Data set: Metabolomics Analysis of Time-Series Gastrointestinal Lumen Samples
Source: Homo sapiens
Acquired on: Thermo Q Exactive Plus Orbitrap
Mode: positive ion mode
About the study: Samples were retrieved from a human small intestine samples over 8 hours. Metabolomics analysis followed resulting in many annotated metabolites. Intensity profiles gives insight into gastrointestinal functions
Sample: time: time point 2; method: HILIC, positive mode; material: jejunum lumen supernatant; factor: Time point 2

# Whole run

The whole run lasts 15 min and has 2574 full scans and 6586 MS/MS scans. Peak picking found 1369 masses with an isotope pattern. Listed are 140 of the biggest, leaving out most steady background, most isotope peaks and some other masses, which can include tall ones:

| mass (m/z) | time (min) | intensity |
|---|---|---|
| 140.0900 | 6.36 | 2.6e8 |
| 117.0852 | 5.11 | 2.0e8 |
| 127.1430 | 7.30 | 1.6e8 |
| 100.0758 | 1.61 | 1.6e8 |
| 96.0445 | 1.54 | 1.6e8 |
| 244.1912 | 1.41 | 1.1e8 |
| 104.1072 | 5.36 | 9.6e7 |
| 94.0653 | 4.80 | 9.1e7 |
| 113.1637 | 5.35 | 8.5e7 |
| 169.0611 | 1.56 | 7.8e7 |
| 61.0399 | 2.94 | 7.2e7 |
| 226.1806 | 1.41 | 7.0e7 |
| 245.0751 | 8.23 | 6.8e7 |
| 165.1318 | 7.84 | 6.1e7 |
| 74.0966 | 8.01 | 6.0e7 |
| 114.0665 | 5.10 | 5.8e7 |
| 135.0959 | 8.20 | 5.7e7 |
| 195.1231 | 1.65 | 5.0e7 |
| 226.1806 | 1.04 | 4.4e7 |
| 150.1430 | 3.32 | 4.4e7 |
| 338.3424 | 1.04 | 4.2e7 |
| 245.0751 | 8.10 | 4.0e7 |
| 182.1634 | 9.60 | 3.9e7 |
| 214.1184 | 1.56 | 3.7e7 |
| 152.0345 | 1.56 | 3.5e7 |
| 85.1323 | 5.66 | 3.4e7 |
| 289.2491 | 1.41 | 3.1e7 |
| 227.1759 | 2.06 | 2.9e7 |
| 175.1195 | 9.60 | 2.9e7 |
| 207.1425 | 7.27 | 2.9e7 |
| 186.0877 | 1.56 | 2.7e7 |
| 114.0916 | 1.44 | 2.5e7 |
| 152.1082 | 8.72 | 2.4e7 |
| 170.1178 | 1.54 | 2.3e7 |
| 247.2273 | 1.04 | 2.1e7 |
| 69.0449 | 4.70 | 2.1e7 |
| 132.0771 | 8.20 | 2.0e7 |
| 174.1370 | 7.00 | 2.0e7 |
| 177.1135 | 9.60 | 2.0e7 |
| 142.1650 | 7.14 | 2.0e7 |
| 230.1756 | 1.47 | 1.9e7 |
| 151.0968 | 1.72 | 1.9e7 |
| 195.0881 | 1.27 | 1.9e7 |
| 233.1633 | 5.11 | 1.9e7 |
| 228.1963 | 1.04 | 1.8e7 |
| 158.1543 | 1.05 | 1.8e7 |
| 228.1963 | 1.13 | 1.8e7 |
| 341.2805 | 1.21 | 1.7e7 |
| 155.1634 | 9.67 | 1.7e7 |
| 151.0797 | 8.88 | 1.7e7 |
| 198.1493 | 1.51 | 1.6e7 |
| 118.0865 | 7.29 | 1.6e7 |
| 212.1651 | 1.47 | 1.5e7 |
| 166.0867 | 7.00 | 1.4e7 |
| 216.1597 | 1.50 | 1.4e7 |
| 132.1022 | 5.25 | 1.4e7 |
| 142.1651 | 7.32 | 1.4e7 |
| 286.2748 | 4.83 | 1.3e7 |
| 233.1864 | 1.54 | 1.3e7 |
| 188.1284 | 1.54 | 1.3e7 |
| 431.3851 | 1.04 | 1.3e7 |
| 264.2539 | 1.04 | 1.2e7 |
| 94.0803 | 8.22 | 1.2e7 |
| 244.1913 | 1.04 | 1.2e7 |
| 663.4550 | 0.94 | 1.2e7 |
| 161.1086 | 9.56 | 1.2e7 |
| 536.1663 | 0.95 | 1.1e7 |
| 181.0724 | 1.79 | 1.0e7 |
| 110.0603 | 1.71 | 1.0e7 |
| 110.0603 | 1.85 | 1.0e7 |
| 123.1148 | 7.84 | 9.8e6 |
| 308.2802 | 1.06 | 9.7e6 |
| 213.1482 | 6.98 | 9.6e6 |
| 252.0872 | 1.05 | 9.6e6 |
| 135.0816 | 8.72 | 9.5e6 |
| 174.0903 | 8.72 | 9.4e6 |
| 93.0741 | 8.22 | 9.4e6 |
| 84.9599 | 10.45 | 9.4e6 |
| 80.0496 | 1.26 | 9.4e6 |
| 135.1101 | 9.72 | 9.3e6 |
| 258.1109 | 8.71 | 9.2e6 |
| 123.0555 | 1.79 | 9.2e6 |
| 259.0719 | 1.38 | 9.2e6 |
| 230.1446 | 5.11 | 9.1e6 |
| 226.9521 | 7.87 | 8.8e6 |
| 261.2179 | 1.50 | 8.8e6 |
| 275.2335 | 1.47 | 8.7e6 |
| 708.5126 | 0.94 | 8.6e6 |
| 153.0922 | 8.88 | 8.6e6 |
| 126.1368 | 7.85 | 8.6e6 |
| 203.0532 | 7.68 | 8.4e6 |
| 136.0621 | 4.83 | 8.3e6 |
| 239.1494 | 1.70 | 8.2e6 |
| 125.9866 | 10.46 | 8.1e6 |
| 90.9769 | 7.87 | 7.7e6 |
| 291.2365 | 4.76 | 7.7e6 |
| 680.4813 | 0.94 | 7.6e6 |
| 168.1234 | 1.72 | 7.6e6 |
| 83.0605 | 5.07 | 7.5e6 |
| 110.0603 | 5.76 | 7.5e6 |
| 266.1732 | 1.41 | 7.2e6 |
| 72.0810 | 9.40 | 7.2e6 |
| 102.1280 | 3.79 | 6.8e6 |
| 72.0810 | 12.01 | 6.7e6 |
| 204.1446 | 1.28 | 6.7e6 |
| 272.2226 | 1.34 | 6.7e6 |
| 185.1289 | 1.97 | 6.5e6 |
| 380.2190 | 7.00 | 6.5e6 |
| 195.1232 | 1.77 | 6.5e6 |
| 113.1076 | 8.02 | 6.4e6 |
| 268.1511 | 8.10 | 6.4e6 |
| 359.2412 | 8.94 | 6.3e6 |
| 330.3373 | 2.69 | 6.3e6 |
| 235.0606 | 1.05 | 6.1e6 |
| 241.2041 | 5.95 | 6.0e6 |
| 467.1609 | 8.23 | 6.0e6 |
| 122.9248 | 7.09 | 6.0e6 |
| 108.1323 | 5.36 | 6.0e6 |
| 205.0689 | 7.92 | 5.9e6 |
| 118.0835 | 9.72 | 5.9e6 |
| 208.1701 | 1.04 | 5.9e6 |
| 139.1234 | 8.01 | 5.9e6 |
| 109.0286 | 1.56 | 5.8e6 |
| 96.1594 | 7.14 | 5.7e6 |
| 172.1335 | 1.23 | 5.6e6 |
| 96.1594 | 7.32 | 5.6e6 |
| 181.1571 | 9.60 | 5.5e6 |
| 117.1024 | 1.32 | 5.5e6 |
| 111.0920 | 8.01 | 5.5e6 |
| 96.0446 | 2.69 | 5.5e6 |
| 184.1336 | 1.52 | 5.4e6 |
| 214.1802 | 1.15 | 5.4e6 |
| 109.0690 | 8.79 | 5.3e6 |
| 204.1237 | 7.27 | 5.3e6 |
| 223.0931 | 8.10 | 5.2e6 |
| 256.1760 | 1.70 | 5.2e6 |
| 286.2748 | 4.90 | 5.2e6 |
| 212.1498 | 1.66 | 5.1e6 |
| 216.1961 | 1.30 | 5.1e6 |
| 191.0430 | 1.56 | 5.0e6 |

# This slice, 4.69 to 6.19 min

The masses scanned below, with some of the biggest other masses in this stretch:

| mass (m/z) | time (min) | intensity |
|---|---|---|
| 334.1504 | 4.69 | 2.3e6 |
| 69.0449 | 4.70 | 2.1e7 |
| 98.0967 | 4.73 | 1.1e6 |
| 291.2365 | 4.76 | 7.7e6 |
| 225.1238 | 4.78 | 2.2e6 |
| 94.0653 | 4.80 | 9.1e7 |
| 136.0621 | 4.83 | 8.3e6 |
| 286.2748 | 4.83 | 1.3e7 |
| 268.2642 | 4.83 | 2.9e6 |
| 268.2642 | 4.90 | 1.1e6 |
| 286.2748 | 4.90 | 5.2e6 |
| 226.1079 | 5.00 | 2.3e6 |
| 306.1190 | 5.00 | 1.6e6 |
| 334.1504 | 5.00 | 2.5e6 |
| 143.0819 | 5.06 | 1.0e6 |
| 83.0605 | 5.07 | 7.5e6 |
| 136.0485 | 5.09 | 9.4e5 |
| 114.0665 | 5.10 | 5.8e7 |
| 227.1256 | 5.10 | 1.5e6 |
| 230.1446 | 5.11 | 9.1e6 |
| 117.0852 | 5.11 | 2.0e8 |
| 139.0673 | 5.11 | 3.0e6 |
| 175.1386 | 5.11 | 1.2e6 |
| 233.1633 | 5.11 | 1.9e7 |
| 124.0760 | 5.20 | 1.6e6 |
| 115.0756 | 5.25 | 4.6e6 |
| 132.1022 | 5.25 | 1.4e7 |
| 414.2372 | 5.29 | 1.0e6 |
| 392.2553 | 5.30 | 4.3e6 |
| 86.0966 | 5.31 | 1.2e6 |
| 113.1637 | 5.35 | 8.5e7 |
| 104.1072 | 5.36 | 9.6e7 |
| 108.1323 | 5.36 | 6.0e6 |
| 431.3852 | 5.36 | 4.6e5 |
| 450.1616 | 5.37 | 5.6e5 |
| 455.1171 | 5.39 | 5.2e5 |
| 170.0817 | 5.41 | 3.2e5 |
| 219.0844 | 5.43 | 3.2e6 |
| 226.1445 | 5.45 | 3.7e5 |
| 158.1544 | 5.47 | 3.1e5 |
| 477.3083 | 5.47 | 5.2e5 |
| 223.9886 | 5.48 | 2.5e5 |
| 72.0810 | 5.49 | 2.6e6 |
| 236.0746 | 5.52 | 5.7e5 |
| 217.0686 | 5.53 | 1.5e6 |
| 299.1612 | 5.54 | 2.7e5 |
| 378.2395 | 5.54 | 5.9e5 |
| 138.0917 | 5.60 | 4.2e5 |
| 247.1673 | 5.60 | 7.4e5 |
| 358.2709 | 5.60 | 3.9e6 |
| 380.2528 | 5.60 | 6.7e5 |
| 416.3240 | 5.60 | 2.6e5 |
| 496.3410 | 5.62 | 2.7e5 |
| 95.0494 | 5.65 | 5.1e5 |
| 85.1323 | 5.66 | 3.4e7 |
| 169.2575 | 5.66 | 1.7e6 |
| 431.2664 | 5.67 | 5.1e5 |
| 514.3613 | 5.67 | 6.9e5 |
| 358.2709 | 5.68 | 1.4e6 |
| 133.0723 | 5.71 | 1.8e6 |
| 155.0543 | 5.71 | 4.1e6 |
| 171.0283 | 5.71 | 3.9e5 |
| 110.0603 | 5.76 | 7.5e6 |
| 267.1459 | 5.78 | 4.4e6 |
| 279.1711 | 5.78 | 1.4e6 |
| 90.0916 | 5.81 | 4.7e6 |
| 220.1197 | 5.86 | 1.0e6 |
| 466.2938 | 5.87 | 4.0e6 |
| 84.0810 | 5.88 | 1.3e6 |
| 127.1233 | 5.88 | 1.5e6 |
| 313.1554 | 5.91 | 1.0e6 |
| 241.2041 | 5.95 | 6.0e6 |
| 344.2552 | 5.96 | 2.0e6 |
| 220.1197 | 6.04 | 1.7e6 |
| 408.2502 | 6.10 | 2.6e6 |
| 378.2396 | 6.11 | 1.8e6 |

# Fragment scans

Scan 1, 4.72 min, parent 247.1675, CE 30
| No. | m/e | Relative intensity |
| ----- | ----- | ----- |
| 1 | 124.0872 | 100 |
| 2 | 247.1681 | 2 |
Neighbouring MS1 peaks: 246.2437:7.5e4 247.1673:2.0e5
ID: The ion is C12H19N6+. A better scan would help confirm this.
Annotated peaks:
124.0872 C6H10N3+
247.1681 precursor

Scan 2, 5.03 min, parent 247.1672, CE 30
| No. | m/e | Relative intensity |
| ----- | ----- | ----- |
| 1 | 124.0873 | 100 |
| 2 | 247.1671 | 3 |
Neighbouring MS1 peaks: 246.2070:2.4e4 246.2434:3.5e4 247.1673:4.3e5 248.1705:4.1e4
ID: Ion formula probably C12H19N6+.
Annotated peaks:
124.0873 C6H10N3+
247.1671 precursor

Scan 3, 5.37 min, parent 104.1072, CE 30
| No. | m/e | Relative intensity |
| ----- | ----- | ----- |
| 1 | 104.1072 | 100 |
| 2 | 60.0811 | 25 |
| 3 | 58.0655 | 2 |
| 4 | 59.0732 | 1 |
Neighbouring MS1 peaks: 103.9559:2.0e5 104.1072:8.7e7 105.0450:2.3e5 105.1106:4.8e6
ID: C5H14NO, seen as [M]+; assigned to Choline, C[N+](C)(C)CCO. Class: Organonitrogen compounds.
Annotated peaks:
58.0655 C3H8N+ dimethyliminium
60.0811 C3H10N+ protonated trimethylamine
104.1072 precursor
Ranked candidates for C5H14NO [M]+:
Choline, C[N+](C)(C)CCO (93%)
none of these (7%)

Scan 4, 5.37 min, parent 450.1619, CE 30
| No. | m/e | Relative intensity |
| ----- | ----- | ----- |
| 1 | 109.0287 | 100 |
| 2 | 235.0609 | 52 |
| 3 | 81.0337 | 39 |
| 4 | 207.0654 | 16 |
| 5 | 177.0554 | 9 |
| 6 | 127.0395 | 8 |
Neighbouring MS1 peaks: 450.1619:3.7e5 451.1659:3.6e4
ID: Likely formula C18H24O12 ([M+NH4]+, ion C18H28NO12+).
Annotated peaks:
81.0337 C5H5O+
109.0287 C6H5O2+
127.0395 C6H7O3+
177.0554 C10H9O3+
207.0654 C11H11O4+
235.0609 C12H11O5+

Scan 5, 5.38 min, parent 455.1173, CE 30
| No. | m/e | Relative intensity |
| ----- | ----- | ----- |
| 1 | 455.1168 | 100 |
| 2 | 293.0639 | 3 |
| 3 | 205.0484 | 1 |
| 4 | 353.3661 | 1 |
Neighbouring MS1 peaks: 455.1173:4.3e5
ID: Comes out with scan 4, and the two masses fit one molecule, C18H24O12, as [M+NH4]+ there and [M+Na]+ here. So this ion is probably C18H24NaO12+.
Annotated peaks:
205.0484 C9H10NaO4+
293.0639 C12H14NaO7+
455.1168 precursor
Ranked candidates for C18H24O12 [M+Na]+:
Griselinoside, COC(=O)C1=COC(OC2OC(CO)C(O)C(O)C2O)C2C(C(=O)OC)CC(=O)C12 (37%)
Asperulosidic acid, CC(=O)OCC1=CC(O)C2C(C(=O)O)=COC(OC3OC(CO)C(O)C(O)C3O)C12 (9%)
none of these (54%)

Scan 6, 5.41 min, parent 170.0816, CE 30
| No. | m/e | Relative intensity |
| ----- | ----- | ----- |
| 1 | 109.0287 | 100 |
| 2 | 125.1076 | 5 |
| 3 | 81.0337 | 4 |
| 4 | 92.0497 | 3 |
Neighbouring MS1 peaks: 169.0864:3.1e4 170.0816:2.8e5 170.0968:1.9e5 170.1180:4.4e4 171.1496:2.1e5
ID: The ion is C8H12NO3+.
Annotated peaks:
81.0337 C5H5O+ loss of C3H7NO2
109.0287 C6H5O2+ loss of C2H7NO

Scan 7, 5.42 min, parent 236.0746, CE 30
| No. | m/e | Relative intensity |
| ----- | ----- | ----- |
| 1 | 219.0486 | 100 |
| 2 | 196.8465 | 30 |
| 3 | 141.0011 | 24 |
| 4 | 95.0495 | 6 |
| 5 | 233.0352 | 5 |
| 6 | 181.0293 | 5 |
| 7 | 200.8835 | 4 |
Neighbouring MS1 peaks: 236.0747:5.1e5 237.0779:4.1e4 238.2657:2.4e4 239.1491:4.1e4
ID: C12H10O2S, seen as [M+NH4]+; assigned to Diphenylsulfone, O=S(=O)(c1ccccc1)c1ccccc1. Class: Benzene and substituted derivatives.
Annotated peaks:
95.0495 C6H7O+
141.0011 C6H5O2S+ (piece *S(=O)(=O)c1ccccc1)
219.0486 C12H11O2S+ loss of NH3
Ranked candidates for C12H10O2S [M+NH4]+:
Diphenylsulfone, O=S(=O)(c1ccccc1)c1ccccc1 (93%)
none of these (7%)

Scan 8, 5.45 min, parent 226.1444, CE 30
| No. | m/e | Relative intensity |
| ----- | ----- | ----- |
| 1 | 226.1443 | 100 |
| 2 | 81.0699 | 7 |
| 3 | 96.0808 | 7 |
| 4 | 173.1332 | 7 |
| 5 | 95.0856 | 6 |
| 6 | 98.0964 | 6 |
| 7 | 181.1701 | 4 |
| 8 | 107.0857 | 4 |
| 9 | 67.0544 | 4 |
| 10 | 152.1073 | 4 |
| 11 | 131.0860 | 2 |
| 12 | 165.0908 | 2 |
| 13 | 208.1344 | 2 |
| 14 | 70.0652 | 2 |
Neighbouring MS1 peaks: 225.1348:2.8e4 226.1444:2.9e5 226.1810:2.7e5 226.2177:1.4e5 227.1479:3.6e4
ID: The ion is C12H20NO3+.
Annotated peaks:
67.0544 C5H7+
70.0652 C4H8N+
81.0699 C6H9+
95.0856 C7H11+
96.0808 C6H10N+
98.0964 C6H12N+
107.0857 C8H11+
131.0860 C10H11+
152.1073 C9H14NO+ loss of C3H6O2
165.0908 C10H13O2+ loss of C2H7NO
208.1344 C12H18NO2+ loss of H2O
226.1443 precursor

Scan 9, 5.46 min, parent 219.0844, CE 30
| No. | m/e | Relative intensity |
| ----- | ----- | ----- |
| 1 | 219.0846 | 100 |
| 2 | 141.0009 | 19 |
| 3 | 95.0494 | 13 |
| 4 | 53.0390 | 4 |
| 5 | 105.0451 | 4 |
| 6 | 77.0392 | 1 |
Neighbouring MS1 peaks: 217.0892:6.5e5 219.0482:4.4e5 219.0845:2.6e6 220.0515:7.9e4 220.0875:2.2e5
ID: Ion formula probably C7H16NaO6+. Another ion of the same compound would help confirm this.

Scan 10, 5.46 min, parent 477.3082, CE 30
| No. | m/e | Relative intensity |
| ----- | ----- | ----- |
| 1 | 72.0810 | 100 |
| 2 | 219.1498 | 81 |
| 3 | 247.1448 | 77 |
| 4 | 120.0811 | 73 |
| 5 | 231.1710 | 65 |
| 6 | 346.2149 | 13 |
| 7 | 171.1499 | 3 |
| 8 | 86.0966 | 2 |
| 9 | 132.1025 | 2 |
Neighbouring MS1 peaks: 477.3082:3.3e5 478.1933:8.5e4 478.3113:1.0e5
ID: Likely formula C25H40N4O5 ([M+H]+, ion C25H41N4O5+).
Annotated peaks:
72.0810 C4H10N+
120.0811 C8H10N+
219.1498 C13H19N2O+
231.1710 C11H23N2O3+
247.1448 C14H19N2O2+
Ranked candidates for C25H40N4O5 [M+H]+:
CC(C)CC(NC(=O)C(NC(=O)C(NC(=O)C(N)Cc1ccccc1)C(C)C)C(C)C)C(=O)O (in silico) (11%)
CCC(C)C(NC(=O)C(NC(=O)C(NC(=O)C(N)Cc1ccccc1)C(C)C)C(C)C)C(=O)O (in silico) (3%)
none of these (86%)

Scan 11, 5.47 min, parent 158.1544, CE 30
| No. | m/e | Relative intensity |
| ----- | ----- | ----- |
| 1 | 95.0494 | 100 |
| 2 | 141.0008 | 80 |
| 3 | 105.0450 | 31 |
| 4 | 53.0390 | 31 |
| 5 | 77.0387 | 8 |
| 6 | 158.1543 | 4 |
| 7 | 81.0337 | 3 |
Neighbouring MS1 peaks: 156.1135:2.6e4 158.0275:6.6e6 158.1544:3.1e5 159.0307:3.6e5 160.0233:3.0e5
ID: Unassigned. The spectrum may be mixed.

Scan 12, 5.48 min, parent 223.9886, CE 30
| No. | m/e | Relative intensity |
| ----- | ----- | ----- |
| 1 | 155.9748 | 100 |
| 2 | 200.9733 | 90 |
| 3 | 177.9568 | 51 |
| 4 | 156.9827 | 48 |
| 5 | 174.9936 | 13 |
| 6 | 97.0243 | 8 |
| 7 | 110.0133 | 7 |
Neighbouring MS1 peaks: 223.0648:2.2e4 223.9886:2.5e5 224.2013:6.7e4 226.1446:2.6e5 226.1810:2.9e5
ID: Reads as inorganic or metal-containing ion.

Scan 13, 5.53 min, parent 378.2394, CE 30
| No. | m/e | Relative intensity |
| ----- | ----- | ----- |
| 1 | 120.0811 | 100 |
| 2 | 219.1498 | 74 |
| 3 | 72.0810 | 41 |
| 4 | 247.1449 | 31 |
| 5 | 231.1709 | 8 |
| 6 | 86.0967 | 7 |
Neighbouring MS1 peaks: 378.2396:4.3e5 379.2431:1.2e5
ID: Tentatively Phe-Leu-Val, CC(C)CC(NC(=O)C(N)Cc1ccccc1)C(=O)NC(C(=O)O)C(C)C or a related isomer (C20H31N3O4, [M+H]+).
Annotated peaks:
72.0810 C4H10N+
86.0967 C5H12N+
120.0811 C8H10N+
219.1498 C13H19N2O+
231.1709 C11H23N2O3+
247.1449 C14H19N2O2+

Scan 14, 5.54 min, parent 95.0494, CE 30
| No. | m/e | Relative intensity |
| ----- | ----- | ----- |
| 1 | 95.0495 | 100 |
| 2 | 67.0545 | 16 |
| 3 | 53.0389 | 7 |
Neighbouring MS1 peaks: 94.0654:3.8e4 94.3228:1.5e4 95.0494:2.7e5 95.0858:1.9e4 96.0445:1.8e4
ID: Likely formula C6H6O ([M+H]+, ion C6H7O+).
Annotated peaks:
53.0389 C4H5+ loss of C2H2O
67.0545 C5H7+ loss of CO
95.0495 precursor
Ranked candidates for C6H6O [M+H]+:
Phenol, Oc1ccccc1 (41%)
bicyclo[2.2.0]hex-5-en-2-one, O=C1CC2C=CC12 (4%)
none of these (55%)

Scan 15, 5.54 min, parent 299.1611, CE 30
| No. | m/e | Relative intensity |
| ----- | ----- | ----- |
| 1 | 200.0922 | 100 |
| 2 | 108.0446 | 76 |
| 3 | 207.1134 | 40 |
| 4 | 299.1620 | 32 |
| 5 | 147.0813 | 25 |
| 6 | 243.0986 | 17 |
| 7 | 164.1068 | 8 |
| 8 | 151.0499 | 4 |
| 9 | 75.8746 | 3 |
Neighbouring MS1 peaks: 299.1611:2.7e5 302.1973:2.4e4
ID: Likely formula C14H22N2O5 ([M+H]+, ion C14H23N2O5+).
Annotated peaks:
108.0446 C6H6NO+
147.0813 C10H11O+
164.1068 C10H14NO+
200.0922 C9H14NO4+ loss of C5H9NO
207.1134 C11H15N2O2+ loss of C3H8O3
243.0986 C10H15N2O5+ loss of C4H8
299.1620 precursor

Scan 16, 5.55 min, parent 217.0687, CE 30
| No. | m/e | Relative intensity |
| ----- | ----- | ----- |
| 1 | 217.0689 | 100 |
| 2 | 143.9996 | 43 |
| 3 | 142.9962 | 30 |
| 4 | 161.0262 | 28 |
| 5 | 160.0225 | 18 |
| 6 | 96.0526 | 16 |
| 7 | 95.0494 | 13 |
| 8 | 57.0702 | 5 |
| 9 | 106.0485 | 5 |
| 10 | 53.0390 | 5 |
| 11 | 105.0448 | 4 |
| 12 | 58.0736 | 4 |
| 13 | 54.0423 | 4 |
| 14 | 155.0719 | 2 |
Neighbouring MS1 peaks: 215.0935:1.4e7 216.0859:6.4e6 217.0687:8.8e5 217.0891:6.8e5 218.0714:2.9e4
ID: Ion formula probably C7H14NaO6+. The call may need more than this one scan.

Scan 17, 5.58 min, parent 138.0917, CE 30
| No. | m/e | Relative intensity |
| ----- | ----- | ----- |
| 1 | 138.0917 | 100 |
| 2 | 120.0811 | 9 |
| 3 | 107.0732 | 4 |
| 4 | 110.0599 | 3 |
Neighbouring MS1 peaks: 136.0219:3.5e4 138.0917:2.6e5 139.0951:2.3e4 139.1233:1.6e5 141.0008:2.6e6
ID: Likely formula C8H11NO ([M+H]+, ion C8H12NO+).
Annotated peaks:
107.0732 C7H9N+•
110.0599 C6H8NO+ loss of C2H4
120.0811 C8H10N+ loss of H2O
138.0917 precursor

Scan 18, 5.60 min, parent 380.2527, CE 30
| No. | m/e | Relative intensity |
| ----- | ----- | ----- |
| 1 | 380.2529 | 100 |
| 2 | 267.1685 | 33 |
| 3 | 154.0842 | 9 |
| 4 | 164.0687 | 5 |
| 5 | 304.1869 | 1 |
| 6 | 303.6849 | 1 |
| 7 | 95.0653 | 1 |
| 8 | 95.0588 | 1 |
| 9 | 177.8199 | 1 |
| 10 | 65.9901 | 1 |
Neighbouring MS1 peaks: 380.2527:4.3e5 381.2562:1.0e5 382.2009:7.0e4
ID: Likely formula C18H35N3O4 ([M+Na]+, ion C18H35N3NaO4+).
Annotated peaks:
154.0842 C6H13NNaO2+
164.0687 C7H11NNaO2+
267.1685 C12H24N2NaO3+
380.2529 precursor
Ranked candidates for C18H35N3O4 [M+Na]+:
Leu-Ile-Ile, CCC(C)C(NC(=O)C(NC(=O)C(N)CC(C)C)C(C)CC)C(=O)O (4%)
Leu-Leu-Ile, CCC(C)C(NC(=O)C(CC(C)C)NC(=O)C(N)CC(C)C)C(=O)O (4%)
Leu-leu-leu, CC(C)CC(N)C(=O)NC(CC(C)C)C(=O)NC(CC(C)C)C(=O)O (4%)
Ile-Leu-Ile, CCC(C)C(N)C(=O)NC(CC(C)C)C(=O)NC(C(=O)O)C(C)CC (3%)
none of these (85%)

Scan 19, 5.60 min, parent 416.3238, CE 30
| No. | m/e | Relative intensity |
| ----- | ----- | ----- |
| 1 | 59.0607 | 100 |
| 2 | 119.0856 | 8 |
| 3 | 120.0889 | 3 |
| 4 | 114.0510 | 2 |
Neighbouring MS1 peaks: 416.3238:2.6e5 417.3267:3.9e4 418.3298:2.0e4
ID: Low-mass fragments fit 119.0856 C9H11+, 59.0607 C2H7N2+. Formula candidates: C20H42N5O4+ 0.50.

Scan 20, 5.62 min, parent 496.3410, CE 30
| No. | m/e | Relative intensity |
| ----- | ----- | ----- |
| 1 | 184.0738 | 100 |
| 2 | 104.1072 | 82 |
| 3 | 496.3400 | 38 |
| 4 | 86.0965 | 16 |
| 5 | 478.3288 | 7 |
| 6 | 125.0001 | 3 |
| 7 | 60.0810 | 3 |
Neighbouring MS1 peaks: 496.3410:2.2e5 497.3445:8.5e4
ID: LPC 16:0, C24H50NO7P, [M+H]+; lysophosphatidylcholine by its class-specific fragments.
Annotated peaks:
86.0965 C5H12N+
104.1072 C5H14NO+
184.0738 C5H15NO4P+
478.3288 C24H49NO6P+ loss of H2O
496.3400 precursor

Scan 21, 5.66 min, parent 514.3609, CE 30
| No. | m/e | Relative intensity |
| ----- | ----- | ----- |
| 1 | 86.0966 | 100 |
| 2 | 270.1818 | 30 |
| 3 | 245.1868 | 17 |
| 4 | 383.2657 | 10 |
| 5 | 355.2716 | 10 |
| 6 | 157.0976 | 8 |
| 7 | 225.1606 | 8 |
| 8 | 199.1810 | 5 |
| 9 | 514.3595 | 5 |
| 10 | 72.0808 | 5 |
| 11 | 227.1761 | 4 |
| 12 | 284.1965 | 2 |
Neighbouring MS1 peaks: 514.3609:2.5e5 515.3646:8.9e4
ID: Likely formula C25H47N5O6 ([M+H]+, ion C25H48N5O6+).
Annotated peaks:
72.0808 C4H10N+
86.0966 C5H12N+
157.0976 C7H13N2O2+
199.1810 C11H23N2O+
225.1606 C12H21N2O2+
227.1761 C12H23N2O2+
245.1868 C12H25N2O3+
270.1818 C13H24N3O3+
355.2716 C18H35N4O3+
383.2657 C19H35N4O4+
514.3595 precursor

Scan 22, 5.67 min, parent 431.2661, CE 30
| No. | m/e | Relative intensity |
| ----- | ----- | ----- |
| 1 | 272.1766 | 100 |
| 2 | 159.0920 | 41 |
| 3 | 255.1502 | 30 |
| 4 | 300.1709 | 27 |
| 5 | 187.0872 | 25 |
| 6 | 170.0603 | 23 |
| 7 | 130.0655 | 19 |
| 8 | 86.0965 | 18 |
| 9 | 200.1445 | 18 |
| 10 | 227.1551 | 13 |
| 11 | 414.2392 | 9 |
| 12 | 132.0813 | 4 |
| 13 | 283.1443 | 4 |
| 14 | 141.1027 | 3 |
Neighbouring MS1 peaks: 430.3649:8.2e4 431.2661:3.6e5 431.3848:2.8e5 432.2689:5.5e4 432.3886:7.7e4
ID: Tentatively CCC(C)C(NC(=O)C(N)Cc1c[nH]c2ccccc12)C(=O)NC(CC(C)C)C(=O)O or a related isomer (C23H34N4O4, [M+H]+).
Annotated peaks:
86.0965 C5H12N+
130.0655 C9H8N+
132.0813 C9H10N+
159.0920 C10H11N2+
170.0603 C11H8NO+
187.0872 C11H11N2O+
200.1445 C14H18N+
227.1551 C15H19N2+
255.1502 C16H19N2O+
272.1766 C16H22N3O+
300.1709 C17H22N3O2+
414.2392 C23H32N3O4+ loss of NH3
Ranked candidates for C23H34N4O4 [M+H]+:
CCC(C)C(NC(=O)C(N)Cc1c[nH]c2ccccc12)C(=O)NC(CC(C)C)C(=O)O (13%)
CCC(C)C(NC(=O)C(CC(C)C)NC(=O)C(N)Cc1c[nH]c2ccccc12)C(=O)O (11%)
CCC(C)C(NC(=O)C(NC(=O)C(N)Cc1c[nH]c2ccccc12)C(C)CC)C(=O)O (9%)
CC(C)CC(NC(=O)C(CC(C)C)NC(=O)C(N)Cc1c[nH]c2ccccc12)C(=O)O (9%)
none of these (58%)

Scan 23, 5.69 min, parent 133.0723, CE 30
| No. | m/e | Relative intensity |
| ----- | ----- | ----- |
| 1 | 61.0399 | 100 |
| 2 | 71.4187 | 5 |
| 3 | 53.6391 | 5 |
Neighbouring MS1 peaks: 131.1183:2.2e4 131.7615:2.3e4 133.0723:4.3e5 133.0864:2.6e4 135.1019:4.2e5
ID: Likely formula C3H8N4O2 ([M+H]+, ion C3H9N4O2+). A better scan would help confirm this.
Ranked candidates for C3H8N4O2 [M+H]+:
methylenediurea, NC(=O)NCNC(N)=O (30%)
CN(CCNN=O)N=O (in silico) (3%)
none of these (67%)

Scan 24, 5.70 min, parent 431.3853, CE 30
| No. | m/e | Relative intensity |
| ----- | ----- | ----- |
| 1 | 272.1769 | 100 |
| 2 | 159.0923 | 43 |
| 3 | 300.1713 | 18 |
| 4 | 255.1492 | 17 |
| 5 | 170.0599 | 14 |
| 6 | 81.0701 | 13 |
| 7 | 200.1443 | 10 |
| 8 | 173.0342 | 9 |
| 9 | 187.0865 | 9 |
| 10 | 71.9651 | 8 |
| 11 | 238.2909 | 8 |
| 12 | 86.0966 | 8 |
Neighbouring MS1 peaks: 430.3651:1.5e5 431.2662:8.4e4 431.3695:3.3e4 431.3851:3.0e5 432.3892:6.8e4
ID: Low-mass fragments fit 159.0923 C10H11N2+, 86.0966 C5H12N+, 81.0701 C6H9+. Often a marker: 159.0923 (tryptophan immonium); isomers are possible.

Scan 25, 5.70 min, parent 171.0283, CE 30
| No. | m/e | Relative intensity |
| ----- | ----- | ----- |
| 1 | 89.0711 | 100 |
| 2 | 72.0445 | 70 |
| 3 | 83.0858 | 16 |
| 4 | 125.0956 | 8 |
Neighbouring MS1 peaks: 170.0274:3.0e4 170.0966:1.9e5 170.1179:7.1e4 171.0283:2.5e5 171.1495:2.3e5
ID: Appears at about the same time as scan 23, and the two masses fit one molecule, C3H8N4O2, as [M+H]+ there and [M+K]+ here. That would make the ion C3H8KN4O2+.

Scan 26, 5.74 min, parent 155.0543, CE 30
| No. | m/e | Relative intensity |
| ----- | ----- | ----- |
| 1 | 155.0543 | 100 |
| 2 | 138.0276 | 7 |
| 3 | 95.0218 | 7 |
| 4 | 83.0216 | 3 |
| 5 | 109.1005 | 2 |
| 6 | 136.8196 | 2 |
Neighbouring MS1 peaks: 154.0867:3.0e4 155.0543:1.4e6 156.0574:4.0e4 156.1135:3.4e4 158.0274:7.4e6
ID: Elutes with scan 23, and the two masses fit one molecule, C3H8N4O2, as [M+H]+ there and [M+Na]+ here. [M+Na]+ of C3H8N4O2, probably methylenediurea, NC(=O)NCNC(N)=O.
Annotated peaks:
95.0218 C2H4N2NaO+ loss of CH4N2O
138.0276 C3H5N3NaO2+ loss of NH3
155.0543 precursor
Ranked candidates for C3H8N4O2 [M+Na]+:
methylenediurea, NC(=O)NCNC(N)=O (74%)
none of these (26%)

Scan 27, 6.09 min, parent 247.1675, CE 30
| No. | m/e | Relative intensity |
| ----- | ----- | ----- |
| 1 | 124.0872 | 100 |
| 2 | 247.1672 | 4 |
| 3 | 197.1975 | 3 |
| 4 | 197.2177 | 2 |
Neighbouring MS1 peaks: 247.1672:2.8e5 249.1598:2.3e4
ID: The ion is C12H19N6+. A better scan would help confirm this.
Annotated peaks:
124.0872 C6H10N3+
247.1672 precursor

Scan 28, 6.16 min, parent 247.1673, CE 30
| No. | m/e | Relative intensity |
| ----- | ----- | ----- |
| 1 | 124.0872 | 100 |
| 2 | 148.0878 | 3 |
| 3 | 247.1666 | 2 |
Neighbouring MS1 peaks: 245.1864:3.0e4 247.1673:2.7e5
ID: Ion formula probably C12H19N6+.
Annotated peaks:
124.0872 C6H10N3+
247.1666 precursor

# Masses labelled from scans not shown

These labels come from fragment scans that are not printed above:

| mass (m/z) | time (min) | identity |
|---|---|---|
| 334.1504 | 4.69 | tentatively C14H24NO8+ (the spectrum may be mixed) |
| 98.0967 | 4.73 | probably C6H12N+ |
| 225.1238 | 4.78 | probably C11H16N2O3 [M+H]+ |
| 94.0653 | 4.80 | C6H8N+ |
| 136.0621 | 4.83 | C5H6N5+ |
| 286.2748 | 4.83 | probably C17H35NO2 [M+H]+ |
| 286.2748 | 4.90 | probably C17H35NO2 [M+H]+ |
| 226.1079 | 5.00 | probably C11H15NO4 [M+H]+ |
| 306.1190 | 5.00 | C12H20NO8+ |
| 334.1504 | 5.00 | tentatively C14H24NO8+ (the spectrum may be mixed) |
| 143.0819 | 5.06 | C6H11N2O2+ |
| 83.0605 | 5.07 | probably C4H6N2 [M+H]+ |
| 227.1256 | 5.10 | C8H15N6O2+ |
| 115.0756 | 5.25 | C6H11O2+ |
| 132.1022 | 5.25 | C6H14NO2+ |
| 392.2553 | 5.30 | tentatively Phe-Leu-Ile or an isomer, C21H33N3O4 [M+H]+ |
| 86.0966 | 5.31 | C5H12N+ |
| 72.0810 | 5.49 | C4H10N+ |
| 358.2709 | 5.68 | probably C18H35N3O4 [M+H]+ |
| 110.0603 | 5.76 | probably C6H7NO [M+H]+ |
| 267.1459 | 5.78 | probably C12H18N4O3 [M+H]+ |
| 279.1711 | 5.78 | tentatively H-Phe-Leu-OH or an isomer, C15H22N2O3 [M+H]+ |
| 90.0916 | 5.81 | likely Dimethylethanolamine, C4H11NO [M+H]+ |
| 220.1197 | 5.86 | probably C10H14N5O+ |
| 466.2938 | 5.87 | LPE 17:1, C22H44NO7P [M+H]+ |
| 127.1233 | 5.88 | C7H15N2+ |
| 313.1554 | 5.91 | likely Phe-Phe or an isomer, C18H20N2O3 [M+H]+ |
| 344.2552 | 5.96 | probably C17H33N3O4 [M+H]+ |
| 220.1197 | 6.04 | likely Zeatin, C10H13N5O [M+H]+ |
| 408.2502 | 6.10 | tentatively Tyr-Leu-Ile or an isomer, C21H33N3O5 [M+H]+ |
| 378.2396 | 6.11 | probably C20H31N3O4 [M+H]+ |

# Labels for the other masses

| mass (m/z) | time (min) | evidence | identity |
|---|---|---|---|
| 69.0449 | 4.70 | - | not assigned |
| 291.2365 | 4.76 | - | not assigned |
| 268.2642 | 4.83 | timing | probably [M+H-H2O]+ of the molecule that gives 286.2748 (C17H35NO2) |
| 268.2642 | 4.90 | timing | probably [M+H-H2O]+ of the molecule that gives 286.2748 (C17H35NO2) |
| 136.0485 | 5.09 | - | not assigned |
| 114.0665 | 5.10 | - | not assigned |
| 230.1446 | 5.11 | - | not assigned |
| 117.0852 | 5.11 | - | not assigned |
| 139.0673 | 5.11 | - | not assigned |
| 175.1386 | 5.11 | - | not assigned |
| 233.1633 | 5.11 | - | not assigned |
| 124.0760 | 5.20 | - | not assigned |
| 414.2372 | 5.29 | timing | probably [M+Na]+ of the molecule that gives 392.2553 (tentatively Phe-Leu-Ile or an isomer) |
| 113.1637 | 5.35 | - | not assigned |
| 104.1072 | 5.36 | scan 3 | Choline, C5H14NO [M]+ |
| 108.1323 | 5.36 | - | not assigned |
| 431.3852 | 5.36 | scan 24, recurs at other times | not assigned (perhaps background, or a peak's tail) |
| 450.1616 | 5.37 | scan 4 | probably C18H24O12 [M+NH4]+ |
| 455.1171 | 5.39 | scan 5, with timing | probably [M+Na]+ of the molecule that gives 450.1616 (C18H24O12) |
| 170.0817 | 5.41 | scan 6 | C8H12NO3+ |
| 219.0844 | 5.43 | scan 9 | tentatively C7H16NaO6+ |
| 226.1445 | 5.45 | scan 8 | C12H20NO3+ |
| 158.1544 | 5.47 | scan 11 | not assigned |
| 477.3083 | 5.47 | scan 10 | probably C25H40N4O5 [M+H]+ |
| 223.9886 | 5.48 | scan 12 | probably an inorganic or metal-containing ion |
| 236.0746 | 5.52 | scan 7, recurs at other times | Diphenylsulfone, C12H10O2S [M+NH4]+, usually a lab contaminant (perhaps background, or a peak's tail) |
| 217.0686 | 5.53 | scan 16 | tentatively C7H14NaO6+ |
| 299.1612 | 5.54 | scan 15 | probably C14H22N2O5 [M+H]+ |
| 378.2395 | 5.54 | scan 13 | tentatively Phe-Leu-Val or an isomer, C20H31N3O4 [M+H]+ |
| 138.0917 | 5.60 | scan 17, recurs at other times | probably C8H11NO [M+H]+ (perhaps background, or a peak's tail) |
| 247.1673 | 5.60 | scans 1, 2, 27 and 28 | probably C12H19N6+ |
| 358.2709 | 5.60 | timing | probably [M+H]+ of the molecule that gives 380.2528 (C18H35N3O4) |
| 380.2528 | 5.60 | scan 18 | probably C18H35N3O4 [M+Na]+ |
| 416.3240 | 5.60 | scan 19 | not assigned |
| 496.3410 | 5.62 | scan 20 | LPC 16:0, C24H50NO7P [M+H]+ |
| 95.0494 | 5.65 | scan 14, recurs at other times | probably C6H6O [M+H]+ (perhaps background, or a peak's tail) |
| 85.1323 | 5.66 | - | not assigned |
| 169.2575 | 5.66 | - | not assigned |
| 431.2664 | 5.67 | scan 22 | tentatively CCC(C)C(NC(=O)C(N)Cc1c[nH]c2ccccc12)C(=O)NC(CC(C)C)C(=O)O or an isomer, C23H34N4O4 [M+H]+ |
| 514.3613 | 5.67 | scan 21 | probably C25H47N5O6 [M+H]+ |
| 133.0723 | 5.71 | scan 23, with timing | probably [M+H]+ of the molecule that gives 155.0543 (likely methylenediurea) |
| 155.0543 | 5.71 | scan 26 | likely methylenediurea, C3H8N4O2 [M+Na]+ |
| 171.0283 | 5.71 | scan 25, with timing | probably [M+K]+ of the molecule that gives 155.0543 (likely methylenediurea) |
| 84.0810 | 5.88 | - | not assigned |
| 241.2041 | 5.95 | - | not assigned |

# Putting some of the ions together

- At 4.83 min, 2 masses probably come from one molecule, C17H35NO2: 286.2748 [M+H]+ and 268.2642 [M+H-H2O]+.
- At 4.90 min, 2 masses probably come from one molecule, C17H35NO2: 286.2748 [M+H]+ and 268.2642 [M+H-H2O]+.
- At 5.30 min, 2 masses probably come from one molecule, tentatively Phe-Leu-Ile or an isomer (C21H33N3O4): 392.2553 [M+H]+ and 414.2372 [M+Na]+.
- At 5.37 min, 2 masses probably come from one molecule, C18H24O12: 450.1616 [M+NH4]+ and 455.1171 [M+Na]+.
- At 5.60 min, 2 masses probably come from one molecule, C18H35N3O4: 380.2528 [M+Na]+ and 358.2709 [M+H]+.
- At 5.71 min, 3 masses probably come from one molecule, likely methylenediurea (C3H8N4O2): 155.0543 [M+Na]+, 133.0723 [M+H]+ and 171.0283 [M+K]+.